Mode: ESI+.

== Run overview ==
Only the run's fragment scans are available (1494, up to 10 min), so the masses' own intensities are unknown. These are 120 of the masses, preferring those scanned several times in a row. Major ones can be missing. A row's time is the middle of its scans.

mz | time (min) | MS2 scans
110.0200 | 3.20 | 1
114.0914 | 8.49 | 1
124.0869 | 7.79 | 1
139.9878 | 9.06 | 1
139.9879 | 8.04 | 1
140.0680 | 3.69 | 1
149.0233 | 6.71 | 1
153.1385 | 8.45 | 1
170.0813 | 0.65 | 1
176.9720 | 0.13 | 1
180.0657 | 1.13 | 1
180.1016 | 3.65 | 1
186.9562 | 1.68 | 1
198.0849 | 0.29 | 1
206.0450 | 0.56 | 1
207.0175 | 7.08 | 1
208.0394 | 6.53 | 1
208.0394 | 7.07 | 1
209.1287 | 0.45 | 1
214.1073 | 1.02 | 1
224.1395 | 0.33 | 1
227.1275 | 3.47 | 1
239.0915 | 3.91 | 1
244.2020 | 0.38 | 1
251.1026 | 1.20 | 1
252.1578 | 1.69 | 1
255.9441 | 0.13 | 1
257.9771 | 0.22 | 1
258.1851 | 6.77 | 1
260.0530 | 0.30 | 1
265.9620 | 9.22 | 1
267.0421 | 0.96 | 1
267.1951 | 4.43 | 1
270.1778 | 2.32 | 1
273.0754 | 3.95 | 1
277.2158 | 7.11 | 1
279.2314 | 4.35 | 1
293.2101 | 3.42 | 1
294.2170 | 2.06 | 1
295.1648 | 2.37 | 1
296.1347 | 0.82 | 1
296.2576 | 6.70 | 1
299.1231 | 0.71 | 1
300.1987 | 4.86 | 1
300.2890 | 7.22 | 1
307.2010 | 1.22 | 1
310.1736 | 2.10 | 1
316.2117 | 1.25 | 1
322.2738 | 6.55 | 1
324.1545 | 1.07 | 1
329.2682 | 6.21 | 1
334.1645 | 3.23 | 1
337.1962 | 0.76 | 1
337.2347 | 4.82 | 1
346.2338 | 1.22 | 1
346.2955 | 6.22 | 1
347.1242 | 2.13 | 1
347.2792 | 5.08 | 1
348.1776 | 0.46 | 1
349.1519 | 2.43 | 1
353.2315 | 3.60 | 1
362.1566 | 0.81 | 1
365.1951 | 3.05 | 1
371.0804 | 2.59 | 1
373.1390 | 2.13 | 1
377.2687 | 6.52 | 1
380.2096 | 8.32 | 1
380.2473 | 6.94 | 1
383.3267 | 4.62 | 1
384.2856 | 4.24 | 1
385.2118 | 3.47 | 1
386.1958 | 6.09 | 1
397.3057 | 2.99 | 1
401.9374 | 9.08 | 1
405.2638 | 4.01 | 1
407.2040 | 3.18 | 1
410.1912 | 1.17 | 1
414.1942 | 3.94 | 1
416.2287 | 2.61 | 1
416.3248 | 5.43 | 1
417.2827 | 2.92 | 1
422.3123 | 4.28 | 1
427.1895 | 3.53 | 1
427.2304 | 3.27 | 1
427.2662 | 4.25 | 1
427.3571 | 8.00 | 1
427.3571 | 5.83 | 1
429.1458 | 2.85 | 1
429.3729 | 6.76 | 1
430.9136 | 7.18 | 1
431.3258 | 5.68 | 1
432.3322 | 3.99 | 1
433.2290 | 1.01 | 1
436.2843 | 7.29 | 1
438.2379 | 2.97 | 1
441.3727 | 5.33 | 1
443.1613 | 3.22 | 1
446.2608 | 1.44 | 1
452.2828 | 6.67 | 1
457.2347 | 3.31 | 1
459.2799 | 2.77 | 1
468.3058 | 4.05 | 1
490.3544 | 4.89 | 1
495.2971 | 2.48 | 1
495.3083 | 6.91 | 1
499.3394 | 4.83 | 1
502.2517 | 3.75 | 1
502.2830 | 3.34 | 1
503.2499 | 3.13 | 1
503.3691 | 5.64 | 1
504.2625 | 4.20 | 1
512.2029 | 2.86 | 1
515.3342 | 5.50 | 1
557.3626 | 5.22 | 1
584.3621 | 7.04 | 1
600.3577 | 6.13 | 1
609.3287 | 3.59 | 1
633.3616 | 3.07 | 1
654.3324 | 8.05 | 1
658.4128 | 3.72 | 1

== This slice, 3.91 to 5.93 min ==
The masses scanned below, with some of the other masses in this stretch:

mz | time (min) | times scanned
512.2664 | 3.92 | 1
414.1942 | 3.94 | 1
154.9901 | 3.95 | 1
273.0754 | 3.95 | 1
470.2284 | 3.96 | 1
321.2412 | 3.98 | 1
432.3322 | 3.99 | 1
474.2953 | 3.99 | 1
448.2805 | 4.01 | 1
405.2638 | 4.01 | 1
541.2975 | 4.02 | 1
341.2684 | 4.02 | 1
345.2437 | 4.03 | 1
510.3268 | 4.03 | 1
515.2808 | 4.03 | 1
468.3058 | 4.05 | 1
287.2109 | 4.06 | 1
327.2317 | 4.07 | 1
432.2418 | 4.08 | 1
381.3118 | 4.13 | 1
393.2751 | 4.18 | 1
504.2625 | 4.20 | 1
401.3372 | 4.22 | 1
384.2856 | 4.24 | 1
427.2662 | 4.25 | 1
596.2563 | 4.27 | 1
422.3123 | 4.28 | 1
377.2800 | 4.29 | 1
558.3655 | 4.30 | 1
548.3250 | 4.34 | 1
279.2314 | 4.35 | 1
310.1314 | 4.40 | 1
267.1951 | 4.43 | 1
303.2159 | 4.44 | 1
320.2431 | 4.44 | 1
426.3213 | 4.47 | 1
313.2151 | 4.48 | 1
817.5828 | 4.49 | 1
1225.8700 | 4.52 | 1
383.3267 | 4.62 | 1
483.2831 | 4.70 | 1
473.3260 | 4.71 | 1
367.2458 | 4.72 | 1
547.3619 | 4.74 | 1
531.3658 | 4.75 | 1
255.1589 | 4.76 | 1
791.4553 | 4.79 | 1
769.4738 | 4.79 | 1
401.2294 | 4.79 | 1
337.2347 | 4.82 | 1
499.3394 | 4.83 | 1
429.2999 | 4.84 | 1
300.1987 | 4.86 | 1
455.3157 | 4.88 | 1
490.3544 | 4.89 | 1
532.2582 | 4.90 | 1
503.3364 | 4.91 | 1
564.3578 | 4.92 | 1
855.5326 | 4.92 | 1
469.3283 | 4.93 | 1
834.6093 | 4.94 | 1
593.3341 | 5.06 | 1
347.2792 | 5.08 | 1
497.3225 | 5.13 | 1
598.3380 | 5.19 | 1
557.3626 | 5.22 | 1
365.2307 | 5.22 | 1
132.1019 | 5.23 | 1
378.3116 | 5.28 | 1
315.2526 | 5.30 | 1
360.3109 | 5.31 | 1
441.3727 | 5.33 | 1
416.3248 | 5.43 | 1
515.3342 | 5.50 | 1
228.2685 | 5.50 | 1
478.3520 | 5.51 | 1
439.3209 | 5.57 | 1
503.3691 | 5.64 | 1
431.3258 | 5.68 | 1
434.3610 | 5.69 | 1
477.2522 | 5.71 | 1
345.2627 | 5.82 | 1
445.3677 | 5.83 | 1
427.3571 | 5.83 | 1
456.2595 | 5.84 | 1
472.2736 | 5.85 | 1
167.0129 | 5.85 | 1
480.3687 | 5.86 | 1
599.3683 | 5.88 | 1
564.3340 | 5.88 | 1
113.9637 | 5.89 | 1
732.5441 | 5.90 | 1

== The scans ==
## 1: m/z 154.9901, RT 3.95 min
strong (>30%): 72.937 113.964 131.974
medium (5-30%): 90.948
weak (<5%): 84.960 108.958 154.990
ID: Reads as inorganic or metal-containing ion.

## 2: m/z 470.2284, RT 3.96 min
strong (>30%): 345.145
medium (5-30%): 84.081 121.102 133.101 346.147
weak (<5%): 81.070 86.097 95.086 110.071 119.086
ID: Small ions: 133.101 C10H13+, 121.102 C9H13+, 84.081 C5H10N+. Candidate ion formulas, none certain: C25H32N3O6+, score 0.43.

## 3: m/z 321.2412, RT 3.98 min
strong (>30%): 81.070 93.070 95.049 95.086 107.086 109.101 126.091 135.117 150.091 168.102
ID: Small ions: 135.117 C10H15+, 109.101 C8H13+, 107.086 C8H11+, 95.086 C7H11+, 95.049 C6H7O+, 93.070 C7H9+, 81.070 C6H9+.

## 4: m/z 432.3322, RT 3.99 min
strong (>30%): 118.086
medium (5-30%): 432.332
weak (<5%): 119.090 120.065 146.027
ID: Small ions: 118.086 C5H12NO2+. Candidate ion formulas, none certain: C23H46NO6+, score 0.84.

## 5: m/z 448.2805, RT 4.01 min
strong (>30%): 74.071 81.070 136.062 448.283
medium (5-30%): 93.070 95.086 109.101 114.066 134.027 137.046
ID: Small ions: 137.046 C5H5N4O+, 136.062 C5H6N5+, 114.066 C4H8N3O+, 109.101 C8H13+, 95.086 C7H11+, 93.070 C7H9+, 81.070 C6H9+, 74.071 C2H8N3+.

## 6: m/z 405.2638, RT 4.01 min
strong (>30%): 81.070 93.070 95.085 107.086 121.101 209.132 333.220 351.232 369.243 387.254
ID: Precursor loses H2O to 387.254, 2 H2O to 369.243, 3 H2O to 351.232. Small ions: 121.101 C9H13+, 107.086 C8H11+, 95.085 C7H11+, 93.070 C7H9+, 81.070 C6H9+.

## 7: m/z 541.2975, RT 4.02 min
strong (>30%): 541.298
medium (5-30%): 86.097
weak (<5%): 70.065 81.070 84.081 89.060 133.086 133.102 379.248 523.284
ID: Small ions: 133.102 C10H13+, 133.086 C6H13O3+, 89.060 C4H9O2+, 86.097 C5H12N+, 84.081 C5H10N+, 81.070 C6H9+, 70.065 C4H8N+. Candidate ion formulas, none certain: C23H45N2O12+, score 0.32.

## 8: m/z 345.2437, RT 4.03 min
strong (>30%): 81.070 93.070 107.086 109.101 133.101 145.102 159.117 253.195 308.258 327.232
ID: Small ions: 159.117 C12H15+, 145.102 C11H13+, 133.101 C10H13+, 109.101 C8H13+, 107.086 C8H11+, 93.070 C7H9+, 81.070 C6H9+.

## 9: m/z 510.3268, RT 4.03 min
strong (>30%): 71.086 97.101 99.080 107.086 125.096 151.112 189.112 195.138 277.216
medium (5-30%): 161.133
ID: Ion C24H48NO10+, likely [M+NH4]+ of C24H44O10; structure open.
Fragment ions: 71.086 C5H11+; 97.101 C7H13+; 99.080 C6H11O+; 107.086 C8H11+; 125.096 C8H13O+; 151.112 C10H15O+; 161.133 C12H17+; 189.112 C9H17O4+; 195.138 C12H19O2+; 277.216 C18H29O2+

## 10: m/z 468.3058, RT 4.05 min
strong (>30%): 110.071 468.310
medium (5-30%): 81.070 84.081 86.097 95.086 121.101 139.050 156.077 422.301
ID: Precursor loses CH2O2 to 422.301. Small ions: 139.050 C6H7N2O2+, 121.101 C9H13+, 110.071 C5H8N3+, 95.086 C7H11+, 86.097 C5H12N+, 84.081 C5H10N+, 81.070 C6H9+.

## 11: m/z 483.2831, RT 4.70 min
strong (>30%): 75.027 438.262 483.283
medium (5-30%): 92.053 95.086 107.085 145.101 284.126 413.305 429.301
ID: Ion C26H40N2NaO5+, likely [M+Na]+ of C26H40N2O5; structure open. Another ion of the same compound would help confirm this.
Fragment ions: 95.086 C7H11+; 107.085 C8H11+; 145.101 C11H13+; 284.126 C15H19NNaO3+; 438.262 C25H37NNaO4+; 483.283 C26H40N2NaO5+ (precursor)

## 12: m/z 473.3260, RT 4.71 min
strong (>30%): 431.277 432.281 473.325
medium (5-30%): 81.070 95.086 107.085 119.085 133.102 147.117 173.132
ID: Best ion formula, uncertain: C27H46NaO5+.
Fragment ions: 81.070 C6H9+; 95.086 C7H11+; 107.085 C8H11+; 119.085 C9H11+; 133.102 C10H13+; 147.117 C11H15+; 173.132 C13H17+; 431.277 C24H40NaO5+; 473.325 C27H46NaO5+ (precursor)

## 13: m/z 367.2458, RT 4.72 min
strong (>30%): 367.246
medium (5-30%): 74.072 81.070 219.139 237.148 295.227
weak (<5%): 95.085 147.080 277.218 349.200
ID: Best ion formula, uncertain: C19H36NaO5+. This scan alone may not settle the call.

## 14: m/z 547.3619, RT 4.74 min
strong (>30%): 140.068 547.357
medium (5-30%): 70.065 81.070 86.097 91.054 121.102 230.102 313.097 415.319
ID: Small ions: 91.054 C7H7+, 86.097 C5H12N+, 81.070 C6H9+, 70.065 C4H8N+.

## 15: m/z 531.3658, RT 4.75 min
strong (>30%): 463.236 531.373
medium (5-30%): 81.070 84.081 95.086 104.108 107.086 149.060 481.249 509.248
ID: Small ions: 107.086 C8H11+, 104.108 C5H14NO+, 95.086 C7H11+, 84.081 C5H10N+, 81.070 C6H9+.

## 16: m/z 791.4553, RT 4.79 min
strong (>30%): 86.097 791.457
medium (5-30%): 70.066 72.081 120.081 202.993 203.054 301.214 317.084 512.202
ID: Small ions: 120.081 C8H10N+, 86.097 C5H12N+, 72.081 C4H10N+, 70.066 C4H8N+.

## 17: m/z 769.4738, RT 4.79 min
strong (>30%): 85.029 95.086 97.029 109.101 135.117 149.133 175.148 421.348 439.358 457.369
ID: Small ions: 149.133 C11H17+, 135.117 C10H15+, 109.101 C8H13+, 97.029 C5H5O2+, 95.086 C7H11+, 85.029 C4H5O2+.

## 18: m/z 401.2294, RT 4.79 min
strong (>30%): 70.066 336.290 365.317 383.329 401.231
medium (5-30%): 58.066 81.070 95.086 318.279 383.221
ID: Small ions: 95.086 C7H11+, 81.070 C6H9+, 70.066 C4H8N+, 58.066 C3H8N+.

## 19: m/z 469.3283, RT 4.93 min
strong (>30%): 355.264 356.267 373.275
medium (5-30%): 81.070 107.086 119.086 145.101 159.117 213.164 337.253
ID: Level 3: related to the [M+H]+ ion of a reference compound, CC(CCC(=O)O)C1CCC2C3C(O)CC4CC(NN)CCC4(C)C3CC(O)C12C, with +CH2O2 (+46.0055 Da). Formula C25H44N2O6, [M+H]+. The scaffold is a hypothesis.
Fragment ions: 81.070 C6H9+; 107.086 C8H11+; 119.086 C9H11+; 145.101 C11H13+; 159.117 C12H15+; 213.164 C16H21+; 337.253 C24H33O+; 355.264 C24H35O2+; 373.275 C24H37O3+

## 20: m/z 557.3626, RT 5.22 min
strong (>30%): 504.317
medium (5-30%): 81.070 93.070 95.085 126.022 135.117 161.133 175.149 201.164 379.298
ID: Ion C29H53N2O6S+, likely [M+NH4]+ of C29H49NO6S; structure open.
Fragment ions: 81.070 C6H9+; 93.070 C7H9+; 95.085 C7H11+; 126.022 C2H8NO3S+; 135.117 C10H15+; 161.133 C12H17+; 175.149 C13H19+; 201.164 C15H21+

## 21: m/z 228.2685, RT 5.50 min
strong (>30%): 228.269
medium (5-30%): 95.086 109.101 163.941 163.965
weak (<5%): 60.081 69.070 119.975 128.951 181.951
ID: Composition C15H34N+; not identified further. This scan alone may not settle the call.

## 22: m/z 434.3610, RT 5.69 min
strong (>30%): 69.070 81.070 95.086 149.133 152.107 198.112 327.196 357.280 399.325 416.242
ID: Precursor loses H2O + NH3 to 399.325. Small ions: 152.107 C9H14NO+, 149.133 C11H17+, 95.086 C7H11+, 81.070 C6H9+, 69.070 C5H9+.

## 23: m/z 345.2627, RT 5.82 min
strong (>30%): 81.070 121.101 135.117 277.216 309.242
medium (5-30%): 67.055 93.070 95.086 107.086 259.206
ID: Tentatively the lipid FA 18:1;O3 methyl ester (C19H36O5, [M+H]+).
Fragment ions: 67.055 C5H7+; 81.070 C6H9+; 93.070 C7H9+; 95.086 C7H11+; 107.086 C8H11+; 121.101 C9H13+; 135.117 C10H15+; 259.206 C18H27O+; 277.216 C18H29O2+; 309.242 C19H33O3+

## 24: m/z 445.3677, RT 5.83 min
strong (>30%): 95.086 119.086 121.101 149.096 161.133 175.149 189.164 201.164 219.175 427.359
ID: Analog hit: Allobetulin | CC1(C)CCC23CCC4(C)C(CCC5C6(C)CCC(O)C(C)(C)C6CCC54C)C2C1OC3 | [M+H]+ | delta +1.9793 | +O -CH2. That gives C29H48O3 ([M+H]+). The link is tentative.
Fragment ions: 95.086 C7H11+; 119.086 C9H11+; 121.101 C9H13+; 149.096 C10H13O+; 161.133 C12H17+; 175.149 C13H19+; 189.164 C14H21+; 201.164 C15H21+; 219.175 C15H23O+; 427.359 C29H47O2+

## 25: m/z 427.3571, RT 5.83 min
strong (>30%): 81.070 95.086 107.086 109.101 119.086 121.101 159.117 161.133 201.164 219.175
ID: Elutes with scan 24, and the two masses fit one molecule, C29H48O3, as [M+H]+ there and [M+H-H2O]+ here. Without that clue: Small ions: 161.133 C12H17+, 159.117 C12H15+, 121.101 C9H13+, 119.086 C9H11+, 109.101 C8H13+, 107.086 C8H11+, 95.086 C7H11+, 81.070 C6H9+.

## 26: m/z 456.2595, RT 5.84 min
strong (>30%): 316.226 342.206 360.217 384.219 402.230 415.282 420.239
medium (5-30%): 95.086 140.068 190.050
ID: Ion C23H38NO8+, likely [M+H]+ of C23H37NO8; structure open. This scan alone may not settle the call.
Fragment ions: 95.086 C7H11+; 190.050 C10H8NO3+; 316.226 C20H30NO2+; 342.206 C21H28NO3+; 360.217 C21H30NO4+; 384.219 C23H30NO4+; 420.239 C23H34NO6+

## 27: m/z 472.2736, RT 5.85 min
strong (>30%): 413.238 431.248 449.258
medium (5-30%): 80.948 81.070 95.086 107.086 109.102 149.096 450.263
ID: Small ions: 149.096 C10H13O+, 109.102 C8H13+, 107.086 C8H11+, 95.086 C7H11+, 81.070 C6H9+.

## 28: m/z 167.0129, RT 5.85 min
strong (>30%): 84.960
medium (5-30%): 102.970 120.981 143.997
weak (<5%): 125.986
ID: Reads as inorganic or metal-containing ion.

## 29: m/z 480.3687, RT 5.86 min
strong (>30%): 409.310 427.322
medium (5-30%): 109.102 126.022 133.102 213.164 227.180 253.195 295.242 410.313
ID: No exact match. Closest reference: trihydroxycholestanoic acid, CC(CCCC(C)C1CCC2C3C(O)CC4CC(O)CCC4(C)C3CC(O)C12C)C(=O)O ([M+NH4]+ 468.3684), shifted by +12.0000 (+C). So [M+NH4]+ of C28H46O5. Treat the relationship as a lead only.
Fragment ions: 109.102 C8H13+; 133.102 C10H13+; 213.164 C16H21+; 227.180 C17H23+; 253.195 C19H25+; 409.310 C28H41O2+; 427.322 C28H43O3+

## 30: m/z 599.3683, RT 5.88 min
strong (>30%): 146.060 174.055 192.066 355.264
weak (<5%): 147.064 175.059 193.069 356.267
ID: Ion C34H51N2O7+, likely [M+NH4]+ of C34H47NO7; structure open.
Candidates for C34H47NO7 [M+NH4]+, with the chance of each: CC(CCC(=O)O)C1CCC2C3C(O)CC4CC(OC(=O)CC5C(=O)Nc6ccccc65)CCC4(C)C3CC(O)C12C (in silico) 0.15; none of these 0.85
Fragment ions: 146.060 C9H8NO+; 174.055 C10H8NO2+; 192.066 C10H10NO3+; 355.264 C24H35O2+

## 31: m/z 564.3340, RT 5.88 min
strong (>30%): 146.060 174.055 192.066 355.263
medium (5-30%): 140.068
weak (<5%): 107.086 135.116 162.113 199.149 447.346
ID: Ion C34H46NO6+, likely [M+H]+ of C34H45NO6; structure open. Likely class: Steroids and steroid derivatives.
Candidates for C34H45NO6 [M+H]+, with the chance of each: CC(CCC(=O)O)C1CCC2C3C(=O)CC4CC(OC(=O)CC5C(=O)Nc6ccccc65)CCC4(C)C3CCC12C (in silico) 0.14; CC(CCC(=O)O)C1CCC2C3CCC4CC(OC(=O)CC5C(=O)Nc6ccccc65)CCC4(C)C3CC(=O)C12C (in silico) 0.05; none of these 0.81
Fragment ions: 146.060 C9H8NO+; 162.113 C7H16NO3+; 174.055 C10H8NO2+; 192.066 C10H10NO3+; 355.263 C24H35O2+

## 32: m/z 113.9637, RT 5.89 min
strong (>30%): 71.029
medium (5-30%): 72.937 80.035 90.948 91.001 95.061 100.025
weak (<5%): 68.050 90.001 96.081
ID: Likely iron adduct ion: FeC2H4NO+. This scan alone may not settle the call.

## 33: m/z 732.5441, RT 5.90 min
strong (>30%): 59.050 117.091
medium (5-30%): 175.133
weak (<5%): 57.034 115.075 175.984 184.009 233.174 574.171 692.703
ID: Likely PPG (12), CC(O)COC(C)COC(C)COC(C)COC(C)COC(C)COC(C)COC(C)COC(C)COC(C)COC(C)COC(C)CO (C36H74O13, [M+NH4]+).
Candidates for C36H74O13 [M+NH4]+, with the chance of each: PPG (12), CC(O)COC(C)COC(C)COC(C)COC(C)COC(C)COC(C)COC(C)COC(C)COC(C)COC(C)COC(C)CO 0.80; none of these 0.20
Fragment ions: 57.034 C3H5O+; 59.050 C3H7O+; 117.091 C6H13O2+; 175.133 C9H19O3+

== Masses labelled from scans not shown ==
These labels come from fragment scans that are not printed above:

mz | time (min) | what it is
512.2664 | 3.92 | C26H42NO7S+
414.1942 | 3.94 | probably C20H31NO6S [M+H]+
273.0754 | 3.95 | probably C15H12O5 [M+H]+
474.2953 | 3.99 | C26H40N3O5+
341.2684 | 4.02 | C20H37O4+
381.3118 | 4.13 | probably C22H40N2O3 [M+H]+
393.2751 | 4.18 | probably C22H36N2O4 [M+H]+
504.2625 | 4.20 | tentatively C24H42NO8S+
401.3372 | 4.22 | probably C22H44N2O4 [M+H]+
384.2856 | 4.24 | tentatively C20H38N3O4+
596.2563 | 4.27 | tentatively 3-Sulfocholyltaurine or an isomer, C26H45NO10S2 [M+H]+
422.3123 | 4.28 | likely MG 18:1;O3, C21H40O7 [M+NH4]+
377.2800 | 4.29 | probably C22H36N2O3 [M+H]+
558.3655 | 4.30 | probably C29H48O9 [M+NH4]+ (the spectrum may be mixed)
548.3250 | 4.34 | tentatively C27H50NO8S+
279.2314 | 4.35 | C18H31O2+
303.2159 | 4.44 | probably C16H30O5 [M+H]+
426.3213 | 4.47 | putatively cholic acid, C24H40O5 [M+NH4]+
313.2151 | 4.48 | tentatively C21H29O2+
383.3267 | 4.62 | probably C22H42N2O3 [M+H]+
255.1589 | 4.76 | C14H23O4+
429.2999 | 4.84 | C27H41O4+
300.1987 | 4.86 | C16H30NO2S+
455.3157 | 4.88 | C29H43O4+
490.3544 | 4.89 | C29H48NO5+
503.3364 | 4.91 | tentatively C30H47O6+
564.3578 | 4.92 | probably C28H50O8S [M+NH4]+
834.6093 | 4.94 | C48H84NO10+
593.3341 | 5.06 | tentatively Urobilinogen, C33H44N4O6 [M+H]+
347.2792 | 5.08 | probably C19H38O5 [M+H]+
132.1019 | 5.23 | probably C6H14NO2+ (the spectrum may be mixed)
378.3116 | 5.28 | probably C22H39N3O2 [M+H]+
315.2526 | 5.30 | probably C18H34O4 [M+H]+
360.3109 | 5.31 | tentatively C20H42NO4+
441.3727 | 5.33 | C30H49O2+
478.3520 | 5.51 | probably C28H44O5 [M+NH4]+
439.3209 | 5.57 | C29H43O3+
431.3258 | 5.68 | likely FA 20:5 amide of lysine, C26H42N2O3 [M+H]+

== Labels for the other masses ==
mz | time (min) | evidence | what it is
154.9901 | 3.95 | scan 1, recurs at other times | probably an inorganic or metal-containing ion (perhaps background, or a peak's tail)
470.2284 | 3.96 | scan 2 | not assigned
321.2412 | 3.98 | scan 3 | not assigned
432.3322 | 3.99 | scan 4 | not assigned
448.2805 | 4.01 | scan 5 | not assigned
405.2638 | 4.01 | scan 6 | not assigned
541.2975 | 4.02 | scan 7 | not assigned
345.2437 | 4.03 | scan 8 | not assigned
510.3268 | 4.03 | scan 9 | probably C24H44O10 [M+NH4]+
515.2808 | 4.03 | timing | probably [M+Na]+ of the molecule that gives 510.3268 (C24H44O10)
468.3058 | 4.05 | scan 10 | not assigned
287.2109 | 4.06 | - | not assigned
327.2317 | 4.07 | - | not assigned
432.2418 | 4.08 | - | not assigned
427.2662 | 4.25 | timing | probably [M+Na]+ of the molecule that gives 422.3123 (likely MG 18:1;O3)
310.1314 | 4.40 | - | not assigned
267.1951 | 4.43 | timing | probably [M+H-2H2O]+ of the molecule that gives 303.2159 (C16H30O5)
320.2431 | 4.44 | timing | probably [M+NH4]+ of the molecule that gives 303.2159 (C16H30O5)
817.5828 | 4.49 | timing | probably [2M+H]+ of the molecule that gives 426.3213 (putatively cholic acid)
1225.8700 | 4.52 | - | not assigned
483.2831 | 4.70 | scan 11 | probably C26H40N2O5 [M+Na]+
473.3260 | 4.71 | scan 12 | tentatively C27H46NaO5+
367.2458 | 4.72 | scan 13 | tentatively C19H36NaO5+
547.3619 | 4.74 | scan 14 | not assigned
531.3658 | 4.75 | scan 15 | not assigned
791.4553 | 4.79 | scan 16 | not assigned
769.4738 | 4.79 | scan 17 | not assigned
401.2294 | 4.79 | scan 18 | not assigned
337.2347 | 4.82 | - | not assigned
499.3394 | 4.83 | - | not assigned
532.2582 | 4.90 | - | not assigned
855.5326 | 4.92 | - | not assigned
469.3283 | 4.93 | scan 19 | probably C25H44N2O6 [M+H]+
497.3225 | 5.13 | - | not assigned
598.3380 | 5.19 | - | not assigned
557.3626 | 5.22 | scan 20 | probably C29H49NO6S [M+NH4]+
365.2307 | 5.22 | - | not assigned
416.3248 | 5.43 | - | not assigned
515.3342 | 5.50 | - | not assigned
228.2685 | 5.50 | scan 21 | probably C15H34N+
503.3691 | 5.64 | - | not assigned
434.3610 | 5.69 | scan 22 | not assigned
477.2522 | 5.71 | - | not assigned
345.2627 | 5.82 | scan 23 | tentatively FA 18:1;O3 methyl ester, C19H36O5 [M+H]+
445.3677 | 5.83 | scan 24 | probably C29H48O3 [M+H]+
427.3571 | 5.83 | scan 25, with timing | probably [M+H-H2O]+ of the molecule that gives 445.3677 (C29H48O3)
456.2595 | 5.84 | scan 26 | probably C23H37NO8 [M+H]+
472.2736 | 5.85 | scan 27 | not assigned
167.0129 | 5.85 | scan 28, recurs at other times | probably an inorganic or metal-containing ion (perhaps background, or a peak's tail)
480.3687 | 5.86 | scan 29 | probably C28H46O5 [M+NH4]+
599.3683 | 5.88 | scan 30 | probably C34H47NO7 [M+NH4]+
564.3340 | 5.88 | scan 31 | probably C34H45NO6 [M+H]+
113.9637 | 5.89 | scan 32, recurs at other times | probably an iron adduct ion (perhaps background, or a peak's tail)
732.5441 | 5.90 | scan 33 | likely PPG (12), C36H74O13 [M+NH4]+, usually a lab contaminant

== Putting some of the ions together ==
- At 4.03 min, 2 masses probably come from one molecule, C24H44O10: 510.3268 [M+NH4]+ and 515.2808 [M+Na]+.
- At 4.28 min, 2 masses probably come from one molecule, likely MG 18:1;O3 (C21H40O7): 422.3123 [M+NH4]+ and 427.2662 [M+Na]+.
- At 4.44 min, 3 masses probably come from one molecule, C16H30O5: 303.2159 [M+H]+, 320.2431 [M+NH4]+ and 267.1951 [M+H-2H2O]+.
- At 4.47 min, 2 masses probably come from one molecule, putatively cholic acid (C24H40O5): 426.3213 [M+NH4]+ and 817.5828 [2M+H]+.
- At 5.83 min, 2 masses probably come from one molecule, C29H48O3: 445.3677 [M+H]+ and 427.3571 [M+H-H2O]+.